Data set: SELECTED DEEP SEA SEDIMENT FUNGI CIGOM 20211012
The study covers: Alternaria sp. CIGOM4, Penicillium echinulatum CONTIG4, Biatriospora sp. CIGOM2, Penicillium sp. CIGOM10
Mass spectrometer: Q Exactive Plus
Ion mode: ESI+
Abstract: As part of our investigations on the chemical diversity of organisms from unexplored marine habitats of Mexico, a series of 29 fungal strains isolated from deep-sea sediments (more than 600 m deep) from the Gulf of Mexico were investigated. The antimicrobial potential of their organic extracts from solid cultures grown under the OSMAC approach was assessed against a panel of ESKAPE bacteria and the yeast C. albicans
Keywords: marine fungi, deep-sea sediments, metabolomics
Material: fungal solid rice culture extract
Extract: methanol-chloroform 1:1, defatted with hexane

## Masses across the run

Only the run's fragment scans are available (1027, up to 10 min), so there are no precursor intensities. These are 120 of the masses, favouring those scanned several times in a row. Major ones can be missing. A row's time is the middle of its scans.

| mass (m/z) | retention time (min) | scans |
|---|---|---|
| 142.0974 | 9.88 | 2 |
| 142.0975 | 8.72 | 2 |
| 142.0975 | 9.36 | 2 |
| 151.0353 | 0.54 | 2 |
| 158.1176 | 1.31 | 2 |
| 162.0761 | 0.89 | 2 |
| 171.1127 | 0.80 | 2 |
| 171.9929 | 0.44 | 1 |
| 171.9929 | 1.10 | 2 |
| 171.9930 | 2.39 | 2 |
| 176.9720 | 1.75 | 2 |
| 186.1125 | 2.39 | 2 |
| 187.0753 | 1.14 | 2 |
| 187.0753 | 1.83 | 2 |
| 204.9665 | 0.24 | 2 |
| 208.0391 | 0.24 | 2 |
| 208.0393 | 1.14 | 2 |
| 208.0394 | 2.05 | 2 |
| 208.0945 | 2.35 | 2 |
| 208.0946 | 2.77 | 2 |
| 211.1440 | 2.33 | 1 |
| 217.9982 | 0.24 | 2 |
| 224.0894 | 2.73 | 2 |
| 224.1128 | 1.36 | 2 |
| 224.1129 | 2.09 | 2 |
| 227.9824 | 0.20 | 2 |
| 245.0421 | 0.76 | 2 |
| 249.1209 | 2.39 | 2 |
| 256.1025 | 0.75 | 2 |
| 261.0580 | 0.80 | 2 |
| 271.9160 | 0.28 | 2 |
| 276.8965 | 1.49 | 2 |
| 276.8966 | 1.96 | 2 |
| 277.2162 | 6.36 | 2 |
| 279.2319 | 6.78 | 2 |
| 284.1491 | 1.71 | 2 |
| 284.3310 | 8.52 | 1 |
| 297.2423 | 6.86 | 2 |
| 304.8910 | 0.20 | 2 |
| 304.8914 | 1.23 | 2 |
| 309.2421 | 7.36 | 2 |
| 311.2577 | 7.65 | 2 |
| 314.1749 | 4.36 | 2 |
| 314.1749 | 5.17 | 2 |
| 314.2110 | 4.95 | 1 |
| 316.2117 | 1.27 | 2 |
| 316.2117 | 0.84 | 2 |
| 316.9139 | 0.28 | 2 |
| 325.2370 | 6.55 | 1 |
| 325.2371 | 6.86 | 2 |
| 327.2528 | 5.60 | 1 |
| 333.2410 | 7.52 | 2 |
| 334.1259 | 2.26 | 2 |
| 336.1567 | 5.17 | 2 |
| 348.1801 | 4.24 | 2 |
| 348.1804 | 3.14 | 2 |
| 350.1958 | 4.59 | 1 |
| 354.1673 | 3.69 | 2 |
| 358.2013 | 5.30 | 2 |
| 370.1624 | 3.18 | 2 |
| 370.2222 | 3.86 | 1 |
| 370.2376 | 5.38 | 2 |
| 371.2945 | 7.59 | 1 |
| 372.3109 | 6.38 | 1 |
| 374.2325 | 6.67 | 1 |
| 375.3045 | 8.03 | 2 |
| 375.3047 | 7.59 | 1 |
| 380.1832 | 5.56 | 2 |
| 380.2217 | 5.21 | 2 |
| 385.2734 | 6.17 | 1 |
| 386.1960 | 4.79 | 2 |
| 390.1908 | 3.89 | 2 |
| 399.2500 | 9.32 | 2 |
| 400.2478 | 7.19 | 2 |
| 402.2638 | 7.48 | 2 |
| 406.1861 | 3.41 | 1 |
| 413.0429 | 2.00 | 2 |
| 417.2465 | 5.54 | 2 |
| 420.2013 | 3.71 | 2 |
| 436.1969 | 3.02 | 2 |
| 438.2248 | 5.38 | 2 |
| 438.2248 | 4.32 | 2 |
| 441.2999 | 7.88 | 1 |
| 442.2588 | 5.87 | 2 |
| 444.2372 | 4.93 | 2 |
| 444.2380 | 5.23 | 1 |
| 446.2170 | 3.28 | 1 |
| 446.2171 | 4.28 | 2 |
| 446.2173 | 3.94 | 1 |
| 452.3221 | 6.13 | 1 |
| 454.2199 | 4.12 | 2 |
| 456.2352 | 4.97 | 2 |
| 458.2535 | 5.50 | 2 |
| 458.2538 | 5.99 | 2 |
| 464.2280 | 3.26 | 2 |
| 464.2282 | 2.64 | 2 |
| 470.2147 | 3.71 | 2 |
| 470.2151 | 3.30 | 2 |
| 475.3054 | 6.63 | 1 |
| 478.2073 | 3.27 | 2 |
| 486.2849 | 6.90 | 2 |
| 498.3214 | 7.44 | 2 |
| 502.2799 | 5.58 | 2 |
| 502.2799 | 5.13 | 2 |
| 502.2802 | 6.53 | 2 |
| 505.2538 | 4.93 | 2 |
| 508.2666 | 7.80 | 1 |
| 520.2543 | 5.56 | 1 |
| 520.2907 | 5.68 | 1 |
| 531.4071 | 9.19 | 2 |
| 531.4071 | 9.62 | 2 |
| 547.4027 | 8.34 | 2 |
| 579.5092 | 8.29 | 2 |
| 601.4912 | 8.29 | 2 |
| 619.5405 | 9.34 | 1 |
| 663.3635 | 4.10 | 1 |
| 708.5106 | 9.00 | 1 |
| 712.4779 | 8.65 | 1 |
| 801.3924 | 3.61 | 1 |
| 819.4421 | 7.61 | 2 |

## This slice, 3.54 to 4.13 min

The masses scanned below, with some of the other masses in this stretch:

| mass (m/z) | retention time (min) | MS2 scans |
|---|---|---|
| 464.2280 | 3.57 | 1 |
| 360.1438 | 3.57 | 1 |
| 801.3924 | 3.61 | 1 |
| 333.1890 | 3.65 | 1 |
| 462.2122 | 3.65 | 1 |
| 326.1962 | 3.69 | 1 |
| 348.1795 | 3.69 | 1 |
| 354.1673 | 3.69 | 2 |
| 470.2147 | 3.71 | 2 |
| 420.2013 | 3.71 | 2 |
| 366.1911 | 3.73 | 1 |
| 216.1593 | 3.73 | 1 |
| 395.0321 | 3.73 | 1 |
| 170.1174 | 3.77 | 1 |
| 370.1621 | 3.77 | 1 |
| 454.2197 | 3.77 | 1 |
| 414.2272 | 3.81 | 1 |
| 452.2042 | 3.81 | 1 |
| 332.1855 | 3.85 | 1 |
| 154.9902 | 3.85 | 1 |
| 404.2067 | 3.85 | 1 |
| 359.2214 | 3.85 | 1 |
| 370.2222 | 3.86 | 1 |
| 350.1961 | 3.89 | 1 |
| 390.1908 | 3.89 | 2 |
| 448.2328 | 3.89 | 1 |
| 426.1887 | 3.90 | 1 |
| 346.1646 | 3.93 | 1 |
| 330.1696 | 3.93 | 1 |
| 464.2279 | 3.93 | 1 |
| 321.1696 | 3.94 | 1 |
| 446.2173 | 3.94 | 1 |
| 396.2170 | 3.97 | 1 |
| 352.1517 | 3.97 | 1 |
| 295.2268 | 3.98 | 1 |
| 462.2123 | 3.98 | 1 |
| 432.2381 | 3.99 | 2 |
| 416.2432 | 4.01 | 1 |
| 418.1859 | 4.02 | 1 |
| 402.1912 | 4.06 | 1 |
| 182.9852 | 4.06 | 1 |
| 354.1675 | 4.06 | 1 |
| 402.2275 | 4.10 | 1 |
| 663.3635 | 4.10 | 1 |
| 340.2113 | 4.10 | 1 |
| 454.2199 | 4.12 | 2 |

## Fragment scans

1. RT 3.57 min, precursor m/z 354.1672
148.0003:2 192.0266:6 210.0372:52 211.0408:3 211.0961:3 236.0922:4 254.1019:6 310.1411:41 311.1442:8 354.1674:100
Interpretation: Ion formula C19H25NNaO4+; adduct and structure open. Another ion of the same compound would help confirm this.

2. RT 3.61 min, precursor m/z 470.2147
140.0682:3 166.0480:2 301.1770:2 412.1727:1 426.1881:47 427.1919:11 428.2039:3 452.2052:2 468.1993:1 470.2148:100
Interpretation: Likely formula C24H33NO7 ([M+Na]+, ion C24H33NNaO7+).
Fragment ions: m/z 140.0682 C5H11NNaO2+ | m/z 426.1881 C22H29NNaO6+ (C2H4O lost) | m/z 428.2039 C22H31NNaO6+ (C2H2O lost) | m/z 452.2052 C24H31NNaO6+ (H2O lost) | m/z 470.2148 C24H33NNaO7+ precursor

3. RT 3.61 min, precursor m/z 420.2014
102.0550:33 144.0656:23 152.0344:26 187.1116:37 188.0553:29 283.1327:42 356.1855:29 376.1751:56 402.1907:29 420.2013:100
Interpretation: Ion formula C22H30NO7+; adduct and structure open.
Fragment ions: m/z 102.0550 C4H8NO2+ | m/z 144.0656 C6H10NO3+ | m/z 152.0344 C7H6NO3+ | m/z 187.1116 C13H15O+ | m/z 188.0553 C7H10NO5+ | m/z 283.1327 C18H19O3+ (C4H11NO4 lost) | m/z 356.1855 C21H26NO4+ (CH2O2 + H2O lost) | m/z 376.1751 C20H26NO6+ (C2H4O lost) | m/z 402.1907 C22H28NO6+ (H2O lost) | m/z 420.2013 C22H30NO7+ precursor

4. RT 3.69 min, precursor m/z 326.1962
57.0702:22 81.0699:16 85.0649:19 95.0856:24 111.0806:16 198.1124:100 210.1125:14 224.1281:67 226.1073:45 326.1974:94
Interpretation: Ion formula C17H28NO5+; adduct and structure open.
Fragment ions: m/z 57.0702 C4H9+ | m/z 81.0699 C6H9+ | m/z 85.0649 C5H9O+ | m/z 95.0856 C7H11+ | m/z 111.0806 C7H11O+ | m/z 198.1124 C10H16NO3+ (C7H12O2 lost) | m/z 210.1125 C11H16NO3+ (C6H12O2 lost) | m/z 224.1281 C12H18NO3+ (C5H10O2 lost) | m/z 226.1073 C11H16NO4+ (C6H12O lost) | m/z 326.1974 C17H28NO5+ precursor

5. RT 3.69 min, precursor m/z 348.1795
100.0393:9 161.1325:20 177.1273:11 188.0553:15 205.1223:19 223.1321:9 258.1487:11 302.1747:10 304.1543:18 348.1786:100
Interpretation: Ion formula C19H26NO5+; adduct and structure open.
Fragment ions: m/z 100.0393 C4H6NO2+ | m/z 177.1273 C12H17O+ (C7H9NO4 lost) | m/z 188.0553 C7H10NO5+ (C12H16 lost) | m/z 205.1223 C13H17O2+ (C6H9NO3 lost) | m/z 223.1321 C13H19O3+ (C6H7NO2 lost) | m/z 258.1487 C16H20NO2+ (C3H6O3 lost) | m/z 302.1747 C18H24NO3+ (CH2O2 lost) | m/z 304.1543 C17H22NO4+ (C2H4O lost) | m/z 348.1786 C19H26NO5+ precursor

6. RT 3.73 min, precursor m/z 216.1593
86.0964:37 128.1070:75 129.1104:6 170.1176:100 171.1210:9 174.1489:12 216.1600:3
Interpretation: Best structure, with high confidence: Ethyl 3-(N-butylacetamido)propionate, CCCCN(CCC(=O)OCC)C(C)=O (C11H21NO3, [M+H]+). Class: Carboxylic acids and derivatives.
Possible structures for C11H21NO3 [M+H]+ (probability): Ethyl 3-(N-butylacetamido)propionate, CCCCN(CCC(=O)OCC)C(C)=O (95%) | other (5%)
Fragment ions: m/z 86.0964 C5H12N+ (C6H10O3 lost) | m/z 128.1070 C7H14NO+ (*CN(CCCC)C(C)=O) | m/z 170.1176 C9H16NO2+ (C2H6O lost) | m/z 174.1489 C9H20NO2+ (C2H2O lost) | m/z 216.1600 C11H22NO3+ precursor

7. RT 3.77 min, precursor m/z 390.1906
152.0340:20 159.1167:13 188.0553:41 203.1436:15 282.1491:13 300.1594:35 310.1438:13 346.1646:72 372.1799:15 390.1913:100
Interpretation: Likely formula C21H27NO6 ([M+H]+, ion C21H28NO6+).
Fragment ions: m/z 152.0340 C7H6NO3+ | m/z 188.0553 C7H10NO5+ | m/z 203.1436 C14H19O+ (C7H9NO5 lost) | m/z 282.1491 C18H20NO2+ (C3H8O4 lost) | m/z 300.1594 C18H22NO3+ (C3H6O3 lost) | m/z 310.1438 C19H20NO3+ | m/z 346.1646 C19H24NO5+ (C2H4O lost) | m/z 372.1799 C21H26NO5+ (H2O lost) | m/z 390.1913 C21H28NO6+ precursor

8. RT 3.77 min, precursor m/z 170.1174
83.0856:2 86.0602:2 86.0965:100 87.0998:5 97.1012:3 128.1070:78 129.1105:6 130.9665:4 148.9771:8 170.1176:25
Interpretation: Ion formula C9H16NO2+; adduct and structure open. May be an in-source fragment.
Fragment ions: m/z 86.0965 C5H12N+ (C4H4O2 lost) | m/z 128.1070 C7H14NO+ (C2H2O lost) | m/z 170.1176 C9H16NO2+ precursor

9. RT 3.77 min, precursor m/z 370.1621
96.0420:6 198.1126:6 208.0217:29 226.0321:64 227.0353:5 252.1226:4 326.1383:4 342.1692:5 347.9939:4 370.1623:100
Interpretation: Ion formula probably C19H25NNaO5+.

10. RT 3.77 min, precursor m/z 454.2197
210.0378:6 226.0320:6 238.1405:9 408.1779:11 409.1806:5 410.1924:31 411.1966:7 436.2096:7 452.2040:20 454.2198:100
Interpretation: Likely formula C24H33NO6 ([M+Na]+, ion C24H33NNaO6+).

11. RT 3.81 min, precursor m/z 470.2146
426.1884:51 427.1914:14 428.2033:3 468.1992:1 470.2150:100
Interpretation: Likely formula C24H33NO7 ([M+Na]+, ion C24H33NNaO7+).
Fragment ions: m/z 426.1884 C22H29NNaO6+ (C2H4O lost) | m/z 428.2033 C22H31NNaO6+ (C2H2O lost) | m/z 470.2150 C24H33NNaO7+ precursor

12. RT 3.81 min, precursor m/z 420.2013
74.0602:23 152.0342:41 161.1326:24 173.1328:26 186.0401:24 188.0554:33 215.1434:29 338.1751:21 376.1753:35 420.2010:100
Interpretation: Likely formula C22H29NO7 ([M+H]+, ion C22H30NO7+).
Fragment ions: m/z 74.0602 C3H8NO+ | m/z 152.0342 C7H6NO3+ | m/z 186.0401 C7H8NO5+ | m/z 188.0554 C7H10NO5+ | m/z 215.1434 C15H19O+ | m/z 338.1751 C21H24NO3+ | m/z 376.1753 C20H26NO6+ (C2H4O lost) | m/z 420.2010 C22H30NO7+ precursor

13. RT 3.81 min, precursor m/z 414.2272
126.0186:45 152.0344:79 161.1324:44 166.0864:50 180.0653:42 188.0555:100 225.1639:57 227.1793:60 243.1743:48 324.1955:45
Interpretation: Likely formula C24H31NO5 ([M+H]+, ion C24H32NO5+).
Fragment ions: m/z 126.0186 C5H4NO3+ | m/z 152.0344 C7H6NO3+ | m/z 166.0864 C9H12NO2+ | m/z 180.0653 C9H10NO3+ | m/z 188.0555 C7H10NO5+ | m/z 225.1639 C17H21+ (C7H11NO5 lost) | m/z 227.1793 C17H23+ (C7H9NO5 lost) | m/z 243.1743 C17H23O+ (C7H9NO4 lost) | m/z 324.1955 C21H26NO2+ (C3H6O3 lost)

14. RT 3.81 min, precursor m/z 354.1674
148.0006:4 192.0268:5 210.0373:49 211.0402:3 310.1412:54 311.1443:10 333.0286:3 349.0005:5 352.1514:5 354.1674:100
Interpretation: Ion formula C19H25NNaO4+; adduct and structure open. Another ion of the same compound would help confirm this.

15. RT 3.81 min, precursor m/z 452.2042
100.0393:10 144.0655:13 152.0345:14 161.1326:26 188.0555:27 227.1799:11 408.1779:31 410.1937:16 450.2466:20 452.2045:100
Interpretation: Ion formula probably C24H31NNaO6+. Another ion of the same compound would help confirm this.
Fragment ions: m/z 100.0393 C4H6NO2+ | m/z 144.0655 C6H10NO3+ | m/z 152.0345 C7H6NO3+ | m/z 188.0555 C7H10NO5+ | m/z 227.1799 C17H23+ | m/z 408.1779 C22H27NNaO5+ (C2H4O lost) | m/z 410.1937 C22H29NNaO5+ (C2H2O lost) | m/z 452.2045 C24H31NNaO6+ precursor

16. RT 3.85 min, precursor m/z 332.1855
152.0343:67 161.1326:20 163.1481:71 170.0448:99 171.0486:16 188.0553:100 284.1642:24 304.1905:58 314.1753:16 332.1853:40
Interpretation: Ion formula C19H26NO4+; adduct and structure open.
Fragment ions: m/z 152.0343 C7H6NO3+ (C12H20O lost) | m/z 163.1481 C12H19+ (C7H7NO4 lost) | m/z 170.0448 C7H8NO4+ (C12H18 lost) | m/z 284.1642 C18H22NO2+ (CH4O2 lost) | m/z 304.1905 C18H26NO3+ (CO lost) | m/z 314.1753 C19H24NO3+ (H2O lost) | m/z 332.1853 C19H26NO4+ precursor

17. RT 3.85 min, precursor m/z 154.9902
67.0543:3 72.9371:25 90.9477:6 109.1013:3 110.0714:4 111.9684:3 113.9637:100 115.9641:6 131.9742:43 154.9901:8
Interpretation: Likely inorganic or metal-containing ion.

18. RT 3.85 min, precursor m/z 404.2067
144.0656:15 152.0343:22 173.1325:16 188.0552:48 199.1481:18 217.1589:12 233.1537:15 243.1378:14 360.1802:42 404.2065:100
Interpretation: Ion formula C22H30NO6+; adduct and structure open.
Fragment ions: m/z 144.0656 C6H10NO3+ | m/z 152.0343 C7H6NO3+ | m/z 188.0552 C7H10NO5+ | m/z 199.1481 C15H19+ | m/z 217.1589 C15H21O+ (C7H9NO5 lost) | m/z 233.1537 C15H21O2+ (C7H9NO4 lost) | m/z 243.1378 C16H19O2+ (C6H11NO4 lost) | m/z 360.1802 C20H26NO5+ (C2H4O lost) | m/z 404.2065 C22H30NO6+ precursor

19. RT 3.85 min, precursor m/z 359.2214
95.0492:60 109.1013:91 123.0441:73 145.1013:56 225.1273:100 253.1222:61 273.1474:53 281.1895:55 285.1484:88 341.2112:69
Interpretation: Ion formula C22H31O4+; adduct and structure open. Class: Prenol lipids.
Fragment ions: m/z 95.0492 C6H7O+ | m/z 109.1013 C8H13+ | m/z 123.0441 C7H7O2+ | m/z 145.1013 C11H13+ | m/z 225.1273 C16H17O+ (C6H14O3 lost) | m/z 281.1895 C20H25O+ (C2H6O3 lost) | m/z 285.1484 C18H21O3+ (C4H10O lost) | m/z 341.2112 C22H29O3+ (H2O lost)

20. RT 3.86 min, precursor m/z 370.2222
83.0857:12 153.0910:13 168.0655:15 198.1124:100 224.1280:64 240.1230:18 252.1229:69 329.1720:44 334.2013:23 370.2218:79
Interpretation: Ion formula probably C19H32NO6+.
Fragment ions: m/z 83.0857 C6H11+ | m/z 153.0910 C9H13O2+ | m/z 168.0655 C8H10NO3+ | m/z 198.1124 C10H16NO3+ (C9H16O3 lost) | m/z 224.1280 C12H18NO3+ (C7H14O3 lost) | m/z 240.1230 C12H18NO4+ (C7H14O2 lost) | m/z 252.1229 C13H18NO4+ (C6H14O2 lost) | m/z 334.2013 C19H28NO4+ (2 H2O lost) | m/z 370.2218 C19H32NO6+ precursor

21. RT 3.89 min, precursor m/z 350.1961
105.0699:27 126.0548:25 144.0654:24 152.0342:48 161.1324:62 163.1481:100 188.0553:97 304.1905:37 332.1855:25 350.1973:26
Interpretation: Likely formula C19H27NO5 ([M+H]+, ion C19H28NO5+).
Fragment ions: m/z 105.0699 C8H9+ | m/z 126.0548 C6H8NO2+ | m/z 144.0654 C6H10NO3+ | m/z 152.0342 C7H6NO3+ (C12H22O2 lost) | m/z 163.1481 C12H19+ (C7H9NO5 lost) | m/z 188.0553 C7H10NO5+ (C12H18 lost) | m/z 304.1905 C18H26NO3+ (CH2O2 lost) | m/z 332.1855 C19H26NO4+ (H2O lost) | m/z 350.1973 C19H28NO5+ precursor

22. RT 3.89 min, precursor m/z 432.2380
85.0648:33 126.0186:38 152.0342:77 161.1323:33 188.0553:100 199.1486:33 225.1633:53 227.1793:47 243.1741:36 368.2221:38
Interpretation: Likely formula C24H33NO6 ([M+H]+, ion C24H34NO6+).
Fragment ions: m/z 85.0648 C5H9O+ | m/z 126.0186 C5H4NO3+ | m/z 152.0342 C7H6NO3+ | m/z 188.0553 C7H10NO5+ | m/z 199.1486 C15H19+ | m/z 225.1633 C17H21+ | m/z 227.1793 C17H23+ | m/z 243.1741 C17H23O+ (C7H11NO5 lost) | m/z 368.2221 C23H30NO3+ (CH2O2 + H2O lost)

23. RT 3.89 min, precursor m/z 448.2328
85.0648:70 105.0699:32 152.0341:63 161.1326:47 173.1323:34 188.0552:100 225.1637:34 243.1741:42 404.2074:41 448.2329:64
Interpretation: Likely formula C24H33NO7 ([M+H]+, ion C24H34NO7+).
Fragment ions: m/z 85.0648 C5H9O+ | m/z 105.0699 C8H9+ | m/z 152.0341 C7H6NO3+ | m/z 188.0552 C7H10NO5+ | m/z 225.1637 C17H21+ | m/z 243.1741 C17H23O+ | m/z 404.2074 C22H30NO6+ (C2H4O lost) | m/z 448.2329 C24H34NO7+ precursor

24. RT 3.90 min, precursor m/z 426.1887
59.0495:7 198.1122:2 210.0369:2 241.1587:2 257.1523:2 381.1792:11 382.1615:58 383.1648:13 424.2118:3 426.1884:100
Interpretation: Likely formula C22H29NO6 ([M+Na]+, ion C22H29NNaO6+).
Fragment ions: m/z 59.0495 C3H7O+ | m/z 382.1615 C20H25NNaO5+ (C2H4O lost) | m/z 426.1884 C22H29NNaO6+ precursor

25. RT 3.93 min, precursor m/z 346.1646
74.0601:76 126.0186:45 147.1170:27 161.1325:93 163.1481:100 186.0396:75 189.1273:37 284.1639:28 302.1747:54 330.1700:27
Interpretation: Ion formula C19H24NO5+; adduct and structure open.
Fragment ions: m/z 74.0601 C3H8NO+ | m/z 126.0186 C5H4NO3+ | m/z 147.1170 C11H15+ (C8H9NO5 lost) | m/z 163.1481 C12H19+ (C7H5NO5 lost) | m/z 186.0396 C7H8NO5+ (C12H16 lost) | m/z 189.1273 C13H17O+ (C6H7NO4 lost) | m/z 284.1639 C18H22NO2+ (CH2O3 lost) | m/z 302.1747 C18H24NO3+ (CO2 lost)

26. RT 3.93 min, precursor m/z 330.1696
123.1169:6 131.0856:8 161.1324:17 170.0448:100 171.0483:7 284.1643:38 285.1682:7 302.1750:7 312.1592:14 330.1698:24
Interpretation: Ion formula C19H24NO4+; adduct and structure open.
Fragment ions: m/z 123.1169 C9H15+ | m/z 131.0856 C10H11+ (C9H13NO4 lost) | m/z 170.0448 C7H8NO4+ (C12H16 lost) | m/z 284.1643 C18H22NO2+ (CH2O2 lost) | m/z 302.1750 C18H24NO3+ (CO lost) | m/z 312.1592 C19H22NO3+ (H2O lost) | m/z 330.1698 C19H24NO4+ precursor

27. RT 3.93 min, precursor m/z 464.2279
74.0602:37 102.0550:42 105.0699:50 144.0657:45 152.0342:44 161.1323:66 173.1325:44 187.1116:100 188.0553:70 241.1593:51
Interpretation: Ion formula probably C24H34NO8+.
Fragment ions: m/z 105.0699 C8H9+ | m/z 152.0342 C7H6NO3+ | m/z 187.1116 C13H15O+ | m/z 188.0553 C7H10NO5+ | m/z 241.1593 C17H21O+

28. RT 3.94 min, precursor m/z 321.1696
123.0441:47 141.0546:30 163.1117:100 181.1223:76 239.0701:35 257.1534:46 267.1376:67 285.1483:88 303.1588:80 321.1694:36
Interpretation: Best formula C18H24O5 as [M+H]+; not identified further.
Fragment ions: m/z 123.0441 C7H7O2+ (C11H18O3 lost) | m/z 141.0546 C7H9O3+ (C11H16O2 lost) | m/z 163.1117 C11H15O+ (C7H10O4 lost) | m/z 181.1223 C11H17O2+ (C7H8O3 lost) | m/z 257.1534 C17H21O2+ (CH2O2 + H2O lost) | m/z 267.1376 C18H19O2+ (3 H2O lost) | m/z 285.1483 C18H21O3+ (2 H2O lost) | m/z 303.1588 C18H23O4+ (H2O lost) | m/z 321.1694 C18H25O5+ precursor

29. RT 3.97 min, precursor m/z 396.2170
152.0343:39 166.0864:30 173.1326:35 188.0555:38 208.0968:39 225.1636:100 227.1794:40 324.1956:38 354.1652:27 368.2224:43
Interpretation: Ion formula probably C24H30NO4+.
Fragment ions: m/z 152.0343 C7H6NO3+ | m/z 166.0864 C9H12NO2+ | m/z 208.0968 C11H14NO3+ (C13H16O lost) | m/z 225.1636 C17H21+ (C7H9NO4 lost) | m/z 227.1794 C17H23+ (C7H7NO4 lost) | m/z 324.1956 C21H26NO2+ (C3H4O2 lost) | m/z 368.2224 C23H30NO3+ (CO lost)

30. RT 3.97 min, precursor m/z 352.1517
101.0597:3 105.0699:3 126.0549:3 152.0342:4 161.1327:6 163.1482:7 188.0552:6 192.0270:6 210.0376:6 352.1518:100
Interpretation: Likely formula C19H23NO4 ([M+Na]+, ion C19H23NNaO4+).
Fragment ions: m/z 101.0597 C5H9O2+ | m/z 105.0699 C8H9+ | m/z 126.0549 C6H8NO2+ | m/z 152.0342 C7H6NO3+ | m/z 163.1482 C12H19+ (C7H4NNaO4 lost) | m/z 192.0270 C7H7NNaO4+ (C12H16 lost) | m/z 352.1518 C19H23NNaO4+ precursor

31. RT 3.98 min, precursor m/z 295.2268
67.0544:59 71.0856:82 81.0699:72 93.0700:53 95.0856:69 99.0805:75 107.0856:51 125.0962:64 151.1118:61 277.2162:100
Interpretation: Likely formula C18H30O3 ([M+H]+, ion C18H31O3+). Class: Fatty Acyls.
Fragment ions: m/z 67.0544 C5H7+ | m/z 71.0856 C5H11+ | m/z 81.0699 C6H9+ | m/z 93.0700 C7H9+ | m/z 95.0856 C7H11+ | m/z 99.0805 C6H11O+ (C12H20O2 lost) | m/z 107.0856 C8H11+ (C10H20O3 lost) | m/z 125.0962 C8H13O+ (C10H18O2 lost) | m/z 151.1118 C10H15O+ (C8H16O2 lost) | m/z 277.2162 C18H29O2+ (H2O lost)

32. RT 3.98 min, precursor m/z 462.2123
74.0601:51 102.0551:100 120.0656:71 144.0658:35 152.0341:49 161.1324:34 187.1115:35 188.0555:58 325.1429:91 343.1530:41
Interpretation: Ion formula C24H32NO8+; adduct and structure open.
Fragment ions: m/z 74.0601 C3H8NO+ | m/z 102.0551 C4H8NO2+ | m/z 120.0656 C4H10NO3+ | m/z 144.0658 C6H10NO3+ | m/z 152.0341 C7H6NO3+ | m/z 187.1115 C13H15O+ | m/z 188.0555 C7H10NO5+ | m/z 325.1429 C20H21O4+ (C4H11NO4 lost) | m/z 343.1530 C20H23O5+ (C4H9NO3 lost)

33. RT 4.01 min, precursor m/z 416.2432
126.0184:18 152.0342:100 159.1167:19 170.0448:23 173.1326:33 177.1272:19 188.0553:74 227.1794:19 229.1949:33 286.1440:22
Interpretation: Ion formula C24H34NO5+; adduct and structure open.
Fragment ions: m/z 126.0184 C5H4NO3+ | m/z 152.0342 C7H6NO3+ | m/z 170.0448 C7H8NO4+ | m/z 177.1272 C12H17O+ | m/z 188.0553 C7H10NO5+ | m/z 227.1794 C17H23+ (C7H11NO5 lost) | m/z 229.1949 C17H25+ (C7H9NO5 lost) | m/z 286.1440 C17H20NO3+ (C7H14O2 lost)

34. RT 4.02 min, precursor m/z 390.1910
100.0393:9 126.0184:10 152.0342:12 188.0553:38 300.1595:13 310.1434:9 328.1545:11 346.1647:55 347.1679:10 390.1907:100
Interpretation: Likely formula C21H27NO6 ([M+H]+, ion C21H28NO6+).
Fragment ions: m/z 100.0393 C4H6NO2+ | m/z 126.0184 C5H4NO3+ | m/z 152.0342 C7H6NO3+ | m/z 188.0553 C7H10NO5+ | m/z 300.1595 C18H22NO3+ (C3H6O3 lost) | m/z 310.1434 C19H20NO3+ | m/z 328.1545 C19H22NO4+ (C2H6O2 lost) | m/z 346.1647 C19H24NO5+ (C2H4O lost) | m/z 390.1907 C21H28NO6+ precursor

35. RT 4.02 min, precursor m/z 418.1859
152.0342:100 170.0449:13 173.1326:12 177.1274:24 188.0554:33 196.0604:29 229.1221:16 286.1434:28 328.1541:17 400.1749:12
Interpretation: Ion formula C22H28NO7+; adduct and structure open.
Fragment ions: m/z 152.0342 C7H6NO3+ | m/z 170.0449 C7H8NO4+ | m/z 177.1274 C12H17O+ | m/z 188.0554 C7H10NO5+ | m/z 196.0604 C9H10NO4+ | m/z 229.1221 C15H17O2+ (C7H11NO5 lost) | m/z 286.1434 C17H20NO3+ (C5H8O4 lost) | m/z 328.1541 C19H22NO4+ (C3H6O3 lost) | m/z 400.1749 C22H26NO6+ (H2O lost)

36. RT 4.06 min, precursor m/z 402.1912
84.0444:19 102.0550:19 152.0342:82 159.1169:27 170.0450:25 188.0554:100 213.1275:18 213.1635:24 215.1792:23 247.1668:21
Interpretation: Ion formula probably C22H28NO6+.
Fragment ions: m/z 84.0444 C4H6NO+ | m/z 102.0550 C4H8NO2+ | m/z 152.0342 C7H6NO3+ | m/z 170.0450 C7H8NO4+ | m/z 188.0554 C7H10NO5+ | m/z 213.1275 C15H17O+ (C7H11NO5 lost) | m/z 213.1635 C16H21+ (C6H7NO6 lost) | m/z 215.1792 C16H23+ (C6H5NO6 lost)

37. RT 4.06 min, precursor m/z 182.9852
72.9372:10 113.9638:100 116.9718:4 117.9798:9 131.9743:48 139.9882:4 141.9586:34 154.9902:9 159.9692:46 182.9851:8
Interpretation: Likely inorganic or metal-containing ion.

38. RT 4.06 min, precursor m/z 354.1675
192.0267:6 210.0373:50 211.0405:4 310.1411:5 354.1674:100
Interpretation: Ion formula probably C19H25NNaO4+.

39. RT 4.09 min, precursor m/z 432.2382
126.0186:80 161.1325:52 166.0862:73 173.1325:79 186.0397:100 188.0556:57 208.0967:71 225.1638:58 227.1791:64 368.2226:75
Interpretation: Likely formula C24H33NO6 ([M+H]+, ion C24H34NO6+).
Fragment ions: m/z 126.0186 C5H4NO3+ | m/z 166.0862 C9H12NO2+ | m/z 186.0397 C7H8NO5+ | m/z 188.0556 C7H10NO5+ | m/z 208.0967 C11H14NO3+ | m/z 225.1638 C17H21+ | m/z 227.1791 C17H23+ | m/z 368.2226 C23H30NO3+ (CH2O2 + H2O lost)

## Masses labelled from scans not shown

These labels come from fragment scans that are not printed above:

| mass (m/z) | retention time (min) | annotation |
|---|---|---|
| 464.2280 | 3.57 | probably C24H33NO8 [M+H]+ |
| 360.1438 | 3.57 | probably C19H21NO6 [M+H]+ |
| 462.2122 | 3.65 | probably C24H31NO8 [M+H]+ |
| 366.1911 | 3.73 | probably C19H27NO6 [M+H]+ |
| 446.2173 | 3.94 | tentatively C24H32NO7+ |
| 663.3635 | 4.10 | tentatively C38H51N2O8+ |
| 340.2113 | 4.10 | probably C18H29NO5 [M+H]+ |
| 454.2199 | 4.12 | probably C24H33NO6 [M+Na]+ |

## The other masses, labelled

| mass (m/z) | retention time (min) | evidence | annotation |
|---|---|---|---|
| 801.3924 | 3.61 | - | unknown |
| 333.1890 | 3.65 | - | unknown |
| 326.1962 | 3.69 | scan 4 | C17H28NO5+ |
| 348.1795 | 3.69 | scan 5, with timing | probably [M+H-H2O]+ of the molecule that gives 366.1911 (C19H27NO6) |
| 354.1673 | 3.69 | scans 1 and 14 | probably C19H25NNaO4+ |
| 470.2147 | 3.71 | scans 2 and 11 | probably C24H33NO7 [M+Na]+ |
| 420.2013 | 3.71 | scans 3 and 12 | probably C22H29NO7 [M+H]+ |
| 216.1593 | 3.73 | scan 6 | Ethyl 3-(N-butylacetamido)propionate, C11H21NO3 [M+H]+ |
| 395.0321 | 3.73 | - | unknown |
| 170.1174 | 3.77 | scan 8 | C9H16NO2+ |
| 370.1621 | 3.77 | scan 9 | tentatively C19H25NNaO5+ |
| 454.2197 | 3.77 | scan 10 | probably C24H33NO6 [M+Na]+ |
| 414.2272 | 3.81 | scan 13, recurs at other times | probably C24H31NO5 [M+H]+ (perhaps background, or a peak's tail) |
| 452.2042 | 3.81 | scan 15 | tentatively C24H31NNaO6+ |
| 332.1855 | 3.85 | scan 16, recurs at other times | C19H26NO4+ (perhaps background, or a peak's tail) |
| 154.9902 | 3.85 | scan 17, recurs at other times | probably an inorganic or metal-containing ion (perhaps background, or a peak's tail) |
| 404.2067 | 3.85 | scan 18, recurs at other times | C22H30NO6+ (perhaps background, or a peak's tail) |
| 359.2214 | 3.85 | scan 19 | C22H31O4+ |
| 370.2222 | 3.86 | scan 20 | tentatively C19H32NO6+ |
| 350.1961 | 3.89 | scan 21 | probably C19H27NO5 [M+H]+ |
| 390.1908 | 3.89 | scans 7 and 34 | probably C21H27NO6 [M+H]+ |
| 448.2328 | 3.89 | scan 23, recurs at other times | probably C24H33NO7 [M+H]+ (perhaps background, or a peak's tail) |
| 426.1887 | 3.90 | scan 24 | probably C22H29NO6 [M+Na]+ |
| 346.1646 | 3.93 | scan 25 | C19H24NO5+ |
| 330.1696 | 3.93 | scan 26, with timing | probably [M+H]+ of the molecule that gives 352.1517 (C19H23NO4) |
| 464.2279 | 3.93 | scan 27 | tentatively C24H34NO8+ |
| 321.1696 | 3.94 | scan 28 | probably C18H24O5 [M+H]+ |
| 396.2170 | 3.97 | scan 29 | tentatively C24H30NO4+ |
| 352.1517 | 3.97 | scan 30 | probably C19H23NO4 [M+Na]+ |
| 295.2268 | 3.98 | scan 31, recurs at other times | probably C18H30O3 [M+H]+ (perhaps background, or a peak's tail) |
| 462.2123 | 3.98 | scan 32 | C24H32NO8+ |
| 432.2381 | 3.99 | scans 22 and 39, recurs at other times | probably C24H33NO6 [M+H]+ (perhaps background, or a peak's tail) |
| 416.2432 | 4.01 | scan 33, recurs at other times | C24H34NO5+ (perhaps background, or a peak's tail) |
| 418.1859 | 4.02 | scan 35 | C22H28NO7+ |
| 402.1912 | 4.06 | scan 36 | tentatively C22H28NO6+ |
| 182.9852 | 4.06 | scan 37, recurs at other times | probably an inorganic or metal-containing ion (perhaps background, or a peak's tail) |
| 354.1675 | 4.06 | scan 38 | tentatively C19H25NNaO4+ |
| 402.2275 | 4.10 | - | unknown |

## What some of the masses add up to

- At 3.73 min, 2 masses probably come from one molecule, C19H27NO6: 366.1911 [M+H]+ and 348.1795 [M+H-H2O]+.
- At 3.97 min, 2 masses probably come from one molecule, C19H23NO4: 352.1517 [M+Na]+ and 330.1696 [M+H]+.